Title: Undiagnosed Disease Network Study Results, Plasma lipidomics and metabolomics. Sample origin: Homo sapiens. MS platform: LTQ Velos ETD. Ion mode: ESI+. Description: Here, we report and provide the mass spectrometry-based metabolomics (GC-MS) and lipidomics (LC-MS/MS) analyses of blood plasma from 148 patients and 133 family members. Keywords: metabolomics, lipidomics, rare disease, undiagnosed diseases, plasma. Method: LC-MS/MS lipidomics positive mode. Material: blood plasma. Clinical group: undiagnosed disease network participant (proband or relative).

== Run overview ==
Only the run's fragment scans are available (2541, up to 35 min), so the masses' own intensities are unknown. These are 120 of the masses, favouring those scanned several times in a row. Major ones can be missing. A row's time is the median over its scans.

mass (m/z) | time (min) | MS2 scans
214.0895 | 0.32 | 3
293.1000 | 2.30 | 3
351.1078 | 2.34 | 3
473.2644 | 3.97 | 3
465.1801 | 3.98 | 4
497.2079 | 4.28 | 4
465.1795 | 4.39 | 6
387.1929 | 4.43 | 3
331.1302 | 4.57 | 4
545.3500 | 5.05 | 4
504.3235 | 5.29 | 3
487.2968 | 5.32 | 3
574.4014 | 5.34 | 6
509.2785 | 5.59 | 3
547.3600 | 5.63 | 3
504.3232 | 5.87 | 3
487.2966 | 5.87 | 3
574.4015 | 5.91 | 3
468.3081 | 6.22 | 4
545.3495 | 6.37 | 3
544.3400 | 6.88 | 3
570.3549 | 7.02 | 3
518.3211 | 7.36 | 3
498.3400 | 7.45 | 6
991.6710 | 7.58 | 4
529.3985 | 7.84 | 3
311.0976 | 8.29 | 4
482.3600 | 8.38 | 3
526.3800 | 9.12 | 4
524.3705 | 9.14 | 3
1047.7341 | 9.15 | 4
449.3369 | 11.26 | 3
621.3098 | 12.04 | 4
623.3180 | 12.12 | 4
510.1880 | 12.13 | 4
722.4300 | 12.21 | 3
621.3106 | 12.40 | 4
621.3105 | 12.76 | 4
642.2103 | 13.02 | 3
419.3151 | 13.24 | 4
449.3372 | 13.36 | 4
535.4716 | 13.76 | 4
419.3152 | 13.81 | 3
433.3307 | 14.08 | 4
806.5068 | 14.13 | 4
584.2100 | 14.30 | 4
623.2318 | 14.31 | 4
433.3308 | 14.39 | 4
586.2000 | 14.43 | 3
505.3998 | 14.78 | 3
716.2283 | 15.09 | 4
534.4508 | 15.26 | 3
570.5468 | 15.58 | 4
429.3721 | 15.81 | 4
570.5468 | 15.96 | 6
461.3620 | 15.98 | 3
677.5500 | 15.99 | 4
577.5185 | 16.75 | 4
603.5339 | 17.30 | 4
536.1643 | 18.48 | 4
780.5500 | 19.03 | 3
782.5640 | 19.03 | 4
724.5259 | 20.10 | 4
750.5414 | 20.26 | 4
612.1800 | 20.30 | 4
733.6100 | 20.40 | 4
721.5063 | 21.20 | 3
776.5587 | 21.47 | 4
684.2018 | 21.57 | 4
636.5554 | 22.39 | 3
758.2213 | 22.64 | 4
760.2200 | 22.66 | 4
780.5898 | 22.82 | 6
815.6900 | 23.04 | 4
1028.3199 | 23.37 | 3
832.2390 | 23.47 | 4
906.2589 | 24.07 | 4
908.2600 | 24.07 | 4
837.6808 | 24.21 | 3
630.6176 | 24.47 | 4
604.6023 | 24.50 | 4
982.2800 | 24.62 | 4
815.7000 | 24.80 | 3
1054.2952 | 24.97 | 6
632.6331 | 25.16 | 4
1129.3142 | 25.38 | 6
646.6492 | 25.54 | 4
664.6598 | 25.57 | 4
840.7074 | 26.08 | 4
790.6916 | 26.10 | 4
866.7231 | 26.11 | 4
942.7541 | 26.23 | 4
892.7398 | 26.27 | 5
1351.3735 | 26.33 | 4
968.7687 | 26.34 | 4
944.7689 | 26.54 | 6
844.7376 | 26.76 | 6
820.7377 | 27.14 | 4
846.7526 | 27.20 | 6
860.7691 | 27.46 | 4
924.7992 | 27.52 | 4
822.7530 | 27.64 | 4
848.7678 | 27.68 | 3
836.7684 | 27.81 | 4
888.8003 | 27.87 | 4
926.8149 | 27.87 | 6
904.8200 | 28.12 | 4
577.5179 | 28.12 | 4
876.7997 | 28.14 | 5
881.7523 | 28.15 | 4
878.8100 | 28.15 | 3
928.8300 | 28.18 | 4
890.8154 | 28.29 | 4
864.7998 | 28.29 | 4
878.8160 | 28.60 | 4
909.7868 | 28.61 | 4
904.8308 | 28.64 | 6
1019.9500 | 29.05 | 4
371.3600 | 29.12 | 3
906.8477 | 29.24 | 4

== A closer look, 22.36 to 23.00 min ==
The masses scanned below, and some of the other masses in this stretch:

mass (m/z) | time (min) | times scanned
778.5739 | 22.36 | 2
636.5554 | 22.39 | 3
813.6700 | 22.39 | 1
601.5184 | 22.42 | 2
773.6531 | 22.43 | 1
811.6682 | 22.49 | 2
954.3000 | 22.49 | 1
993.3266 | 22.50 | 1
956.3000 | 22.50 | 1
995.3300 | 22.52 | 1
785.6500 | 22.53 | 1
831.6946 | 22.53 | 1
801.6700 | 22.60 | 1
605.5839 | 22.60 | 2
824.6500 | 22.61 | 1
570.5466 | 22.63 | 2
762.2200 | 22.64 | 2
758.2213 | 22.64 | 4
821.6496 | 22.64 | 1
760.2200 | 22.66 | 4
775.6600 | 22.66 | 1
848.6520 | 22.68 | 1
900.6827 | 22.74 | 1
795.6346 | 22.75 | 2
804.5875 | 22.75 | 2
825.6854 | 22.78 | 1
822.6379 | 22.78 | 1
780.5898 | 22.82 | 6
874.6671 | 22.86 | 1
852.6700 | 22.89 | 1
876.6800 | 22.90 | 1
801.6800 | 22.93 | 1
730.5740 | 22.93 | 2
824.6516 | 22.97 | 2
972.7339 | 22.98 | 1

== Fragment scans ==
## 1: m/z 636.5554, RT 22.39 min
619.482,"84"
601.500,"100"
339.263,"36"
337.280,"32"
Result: Composition C39H74NO5+; not identified further. A better scan would help confirm this. Some main peaks are unassigned, so the spectrum may be mixed.

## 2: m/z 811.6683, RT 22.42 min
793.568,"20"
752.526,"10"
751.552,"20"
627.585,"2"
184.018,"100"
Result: Ion formula probably C47H92N2O6P+. A better scan would help confirm this.

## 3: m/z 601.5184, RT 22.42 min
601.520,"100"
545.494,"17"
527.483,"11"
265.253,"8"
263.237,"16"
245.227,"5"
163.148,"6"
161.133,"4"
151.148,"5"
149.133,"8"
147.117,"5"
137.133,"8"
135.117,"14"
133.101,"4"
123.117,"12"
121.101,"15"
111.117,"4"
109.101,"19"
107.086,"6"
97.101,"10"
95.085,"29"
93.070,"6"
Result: Ion formula probably C39H69O4+.
Fragment ions:
m/z 601.520 C39H69O4+ precursor
m/z 545.494 C36H65O3+ (loss of C3H4O)
m/z 527.483 C36H63O2+ (loss of C3H6O2)
m/z 265.253 C18H33O+
m/z 263.237 C18H31O+
m/z 245.227 C18H29+
m/z 163.148 C12H19+
m/z 161.133 C12H17+
m/z 151.148 C11H19+
m/z 149.133 C11H17+
m/z 147.117 C11H15+
m/z 137.133 C10H17+
m/z 135.117 C10H15+
m/z 133.101 C10H13+
m/z 123.117 C9H15+
m/z 121.101 C9H13+
m/z 111.117 C8H15+
m/z 109.101 C8H13+
m/z 107.086 C8H11+
m/z 97.101 C7H13+
m/z 95.085 C7H11+
m/z 93.070 C7H9+

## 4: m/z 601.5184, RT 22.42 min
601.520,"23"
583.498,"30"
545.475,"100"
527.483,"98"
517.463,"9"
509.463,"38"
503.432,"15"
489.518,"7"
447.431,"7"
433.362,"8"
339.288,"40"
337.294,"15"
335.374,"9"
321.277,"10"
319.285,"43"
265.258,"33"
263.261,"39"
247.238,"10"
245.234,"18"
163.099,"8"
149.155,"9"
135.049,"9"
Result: Ion formula probably C39H69O4+.

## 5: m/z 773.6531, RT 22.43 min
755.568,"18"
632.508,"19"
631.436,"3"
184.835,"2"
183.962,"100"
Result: Ion formula probably C44H90N2O6P+. A better scan would help confirm this. Some main peaks are unassigned, so the spectrum may be mixed.

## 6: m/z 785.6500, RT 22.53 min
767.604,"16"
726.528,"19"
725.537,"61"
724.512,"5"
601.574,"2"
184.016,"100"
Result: Likely the lipid SM 40:2;O2 (C45H89N2O6P, [M+H]+). A better scan would help confirm this.
Fragment ions:
m/z 184.016 C7H7NO3P+

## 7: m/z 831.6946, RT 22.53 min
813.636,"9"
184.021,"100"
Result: Ion formula probably C47H96N2O7P+. A better scan would help confirm this. Some main peaks are unassigned, so the spectrum may be mixed.

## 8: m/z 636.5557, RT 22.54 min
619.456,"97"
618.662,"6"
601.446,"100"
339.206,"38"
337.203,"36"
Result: Ion formula probably C39H74NO5+. A better scan would help confirm this. Some main peaks are unassigned, so the spectrum may be mixed.

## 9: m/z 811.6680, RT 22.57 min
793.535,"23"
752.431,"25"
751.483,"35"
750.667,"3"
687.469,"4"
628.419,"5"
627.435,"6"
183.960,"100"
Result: Ion formula probably C47H92N2O6P+. A better scan would help confirm this. Some main peaks are unassigned, so the spectrum may be mixed.

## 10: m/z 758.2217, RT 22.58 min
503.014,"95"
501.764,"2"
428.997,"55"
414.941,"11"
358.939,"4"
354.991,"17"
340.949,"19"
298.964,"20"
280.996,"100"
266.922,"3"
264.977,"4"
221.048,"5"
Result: Reads as siloxane background ion. A better scan would help confirm this.

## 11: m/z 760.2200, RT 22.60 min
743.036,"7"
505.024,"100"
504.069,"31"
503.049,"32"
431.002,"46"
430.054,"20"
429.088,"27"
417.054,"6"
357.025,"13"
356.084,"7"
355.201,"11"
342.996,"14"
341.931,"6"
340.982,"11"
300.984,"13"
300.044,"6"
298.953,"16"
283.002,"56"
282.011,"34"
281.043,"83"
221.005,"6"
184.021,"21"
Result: Reads as siloxane background ion. A better scan would help confirm this.

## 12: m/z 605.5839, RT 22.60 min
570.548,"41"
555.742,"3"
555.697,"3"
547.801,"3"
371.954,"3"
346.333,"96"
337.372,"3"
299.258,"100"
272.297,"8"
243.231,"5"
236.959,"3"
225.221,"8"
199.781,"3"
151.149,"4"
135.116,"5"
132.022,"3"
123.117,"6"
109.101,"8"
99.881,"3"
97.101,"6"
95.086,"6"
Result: Losses from the precursor: H2O + NH3 to 570.548. Small ions: 123.117 C9H15+, 109.101 C8H13+, 97.101 C7H13+, 95.086 C7H11+.

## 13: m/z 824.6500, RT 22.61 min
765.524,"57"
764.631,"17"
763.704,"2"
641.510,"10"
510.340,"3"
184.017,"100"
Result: Ion formula probably C48H91NO7P+. A better scan would help confirm this.

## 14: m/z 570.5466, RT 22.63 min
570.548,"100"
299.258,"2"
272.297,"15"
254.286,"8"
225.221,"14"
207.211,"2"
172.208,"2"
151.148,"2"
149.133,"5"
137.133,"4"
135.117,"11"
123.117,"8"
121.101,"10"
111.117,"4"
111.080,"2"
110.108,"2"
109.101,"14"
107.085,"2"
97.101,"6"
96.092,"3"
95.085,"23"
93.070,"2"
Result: Ion formula probably C35H72NO4+. A better scan would help confirm this.
Fragment ions:
m/z 570.548 C35H72NO4+ precursor
m/z 299.258 C18H35O3+
m/z 225.221 C15H29O+
m/z 207.211 C15H27+
m/z 151.148 C11H19+
m/z 149.133 C11H17+
m/z 137.133 C10H17+
m/z 135.117 C10H15+
m/z 123.117 C9H15+
m/z 121.101 C9H13+
m/z 111.117 C8H15+
m/z 111.080 C7H11O+
m/z 109.101 C8H13+
m/z 107.085 C8H11+
m/z 97.101 C7H13+
m/z 95.085 C7H11+
m/z 93.070 C7H9+

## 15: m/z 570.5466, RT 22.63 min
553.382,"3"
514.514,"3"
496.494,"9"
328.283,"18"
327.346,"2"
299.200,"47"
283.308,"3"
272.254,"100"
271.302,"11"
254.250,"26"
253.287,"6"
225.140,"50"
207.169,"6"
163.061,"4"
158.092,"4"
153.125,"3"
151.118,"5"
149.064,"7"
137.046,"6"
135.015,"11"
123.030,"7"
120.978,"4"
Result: Ion formula probably C35H72NO4+. A better scan would help confirm this. Some main peaks are unassigned, so the spectrum may be mixed.

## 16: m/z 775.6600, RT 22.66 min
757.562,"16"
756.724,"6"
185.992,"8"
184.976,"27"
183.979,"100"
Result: Ion formula probably C44H90N2O6P+. The selected precursor is its M+2 isotope peak.

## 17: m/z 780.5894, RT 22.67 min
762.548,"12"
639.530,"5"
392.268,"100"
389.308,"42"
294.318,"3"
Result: Composition C45H83NO7P+; not identified further. Class: Glycerophospholipids. A better scan would help confirm this.
Fragment ions:
m/z 639.530 C35H76O7P+ (loss of C10H7N)
m/z 389.308 C28H39N+•

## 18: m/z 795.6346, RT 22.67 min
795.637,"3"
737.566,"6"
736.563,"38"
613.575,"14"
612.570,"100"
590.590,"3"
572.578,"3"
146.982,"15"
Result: C44H89N2NaO6P+; most likely C44H89N2O6P as [M+Na]+. No structure assigned. Class: Sphingolipids.
Fragment ions:
m/z 795.637 C44H89N2NaO6P+ precursor
m/z 736.563 C41H80NNaO6P+ (loss of C3H9N)
m/z 146.982 C2H5NaO4P+

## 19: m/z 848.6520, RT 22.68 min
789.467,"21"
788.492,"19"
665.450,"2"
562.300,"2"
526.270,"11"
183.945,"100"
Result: Ion formula probably C50H91NO7P+. A better scan would help confirm this. Some main peaks are unassigned, so the spectrum may be mixed.

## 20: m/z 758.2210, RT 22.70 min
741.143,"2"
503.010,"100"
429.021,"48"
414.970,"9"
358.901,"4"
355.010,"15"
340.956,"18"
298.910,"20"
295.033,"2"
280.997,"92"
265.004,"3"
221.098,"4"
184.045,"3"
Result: Reads as siloxane background ion. A better scan would help confirm this.

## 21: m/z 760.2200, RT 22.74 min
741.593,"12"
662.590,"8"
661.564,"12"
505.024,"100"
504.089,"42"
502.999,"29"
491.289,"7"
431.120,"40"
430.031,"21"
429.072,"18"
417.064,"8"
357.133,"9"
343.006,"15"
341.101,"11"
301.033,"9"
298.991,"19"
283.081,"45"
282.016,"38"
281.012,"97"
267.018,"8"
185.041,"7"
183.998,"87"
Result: Reads as siloxane background ion. A better scan would help confirm this.

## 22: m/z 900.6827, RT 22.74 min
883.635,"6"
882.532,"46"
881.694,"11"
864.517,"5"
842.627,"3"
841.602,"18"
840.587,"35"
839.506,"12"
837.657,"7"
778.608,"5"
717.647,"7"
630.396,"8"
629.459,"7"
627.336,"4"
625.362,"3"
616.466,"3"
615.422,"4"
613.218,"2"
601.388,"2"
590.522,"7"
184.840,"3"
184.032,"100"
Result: Ion formula probably C54H95NO7P+. A better scan would help confirm this.

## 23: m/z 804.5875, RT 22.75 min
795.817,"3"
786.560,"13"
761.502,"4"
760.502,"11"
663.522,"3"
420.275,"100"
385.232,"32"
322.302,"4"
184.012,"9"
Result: Composition C47H83NO7P+; not identified further. A better scan would help confirm this.

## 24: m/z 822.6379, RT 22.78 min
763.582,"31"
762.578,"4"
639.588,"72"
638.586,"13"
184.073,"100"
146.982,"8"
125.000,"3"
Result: A weak lead: PC O-40:5, C48H88NO7P, [M+H]+.
Fragment ions:
m/z 762.578 C45H81NO6P+ (loss of C3H8O)
m/z 639.588 C47H75+
m/z 638.586 C43H76NO2+ (loss of C5H13O5P)
m/z 184.073 C5H15NO4P+

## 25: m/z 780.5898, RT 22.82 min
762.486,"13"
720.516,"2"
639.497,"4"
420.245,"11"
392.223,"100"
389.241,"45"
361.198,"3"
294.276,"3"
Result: Ion formula probably C45H83NO7P+. Class: Glycerophospholipids. A better scan would help confirm this.
Fragment ions:
m/z 392.223 C25H30NO3+

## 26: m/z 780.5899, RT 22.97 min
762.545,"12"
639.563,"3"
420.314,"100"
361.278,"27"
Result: Ion formula probably C45H83NO7P+. Class: Glycerophospholipids. A better scan would help confirm this.
Fragment ions:
m/z 361.278 C26H35N+•

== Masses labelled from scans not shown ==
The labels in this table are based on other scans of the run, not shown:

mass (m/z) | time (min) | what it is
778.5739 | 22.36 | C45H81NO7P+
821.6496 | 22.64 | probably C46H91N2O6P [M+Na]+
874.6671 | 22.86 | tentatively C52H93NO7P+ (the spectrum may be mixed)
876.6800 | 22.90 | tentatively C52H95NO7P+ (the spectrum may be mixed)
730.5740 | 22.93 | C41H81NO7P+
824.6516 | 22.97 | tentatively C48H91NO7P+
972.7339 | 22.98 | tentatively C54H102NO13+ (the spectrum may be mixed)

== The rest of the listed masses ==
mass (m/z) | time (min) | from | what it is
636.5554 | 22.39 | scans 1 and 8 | probably C39H74NO5+ (the spectrum may be mixed)
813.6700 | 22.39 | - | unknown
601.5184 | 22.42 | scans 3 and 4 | tentatively C39H69O4+
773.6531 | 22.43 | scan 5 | tentatively C44H90N2O6P+ (the spectrum may be mixed)
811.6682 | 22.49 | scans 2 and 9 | tentatively C47H92N2O6P+
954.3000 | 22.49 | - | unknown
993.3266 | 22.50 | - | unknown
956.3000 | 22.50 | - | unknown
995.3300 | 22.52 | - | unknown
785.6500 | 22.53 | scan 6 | likely SM 40:2;O2, C45H89N2O6P [M+H]+
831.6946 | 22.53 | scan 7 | tentatively C47H96N2O7P+ (the spectrum may be mixed)
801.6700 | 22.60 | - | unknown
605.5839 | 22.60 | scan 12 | unknown
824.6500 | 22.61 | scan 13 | tentatively C48H91NO7P+
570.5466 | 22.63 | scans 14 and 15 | tentatively C35H72NO4+
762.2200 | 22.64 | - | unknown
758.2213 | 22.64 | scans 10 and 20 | probably a siloxane background ion
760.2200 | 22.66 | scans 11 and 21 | probably a siloxane background ion
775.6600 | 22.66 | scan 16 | perhaps an isotope peak of C44H90N2O6P+
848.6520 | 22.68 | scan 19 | tentatively C50H91NO7P+ (the spectrum may be mixed)
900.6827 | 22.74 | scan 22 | tentatively C54H95NO7P+
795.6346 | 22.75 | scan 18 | probably C44H89N2O6P [M+Na]+
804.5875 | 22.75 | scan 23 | probably C47H83NO7P+
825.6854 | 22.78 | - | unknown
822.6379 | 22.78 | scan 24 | tentatively PC O-40:5, C48H88NO7P [M+H]+
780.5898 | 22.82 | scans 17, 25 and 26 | probably C45H83NO7P+
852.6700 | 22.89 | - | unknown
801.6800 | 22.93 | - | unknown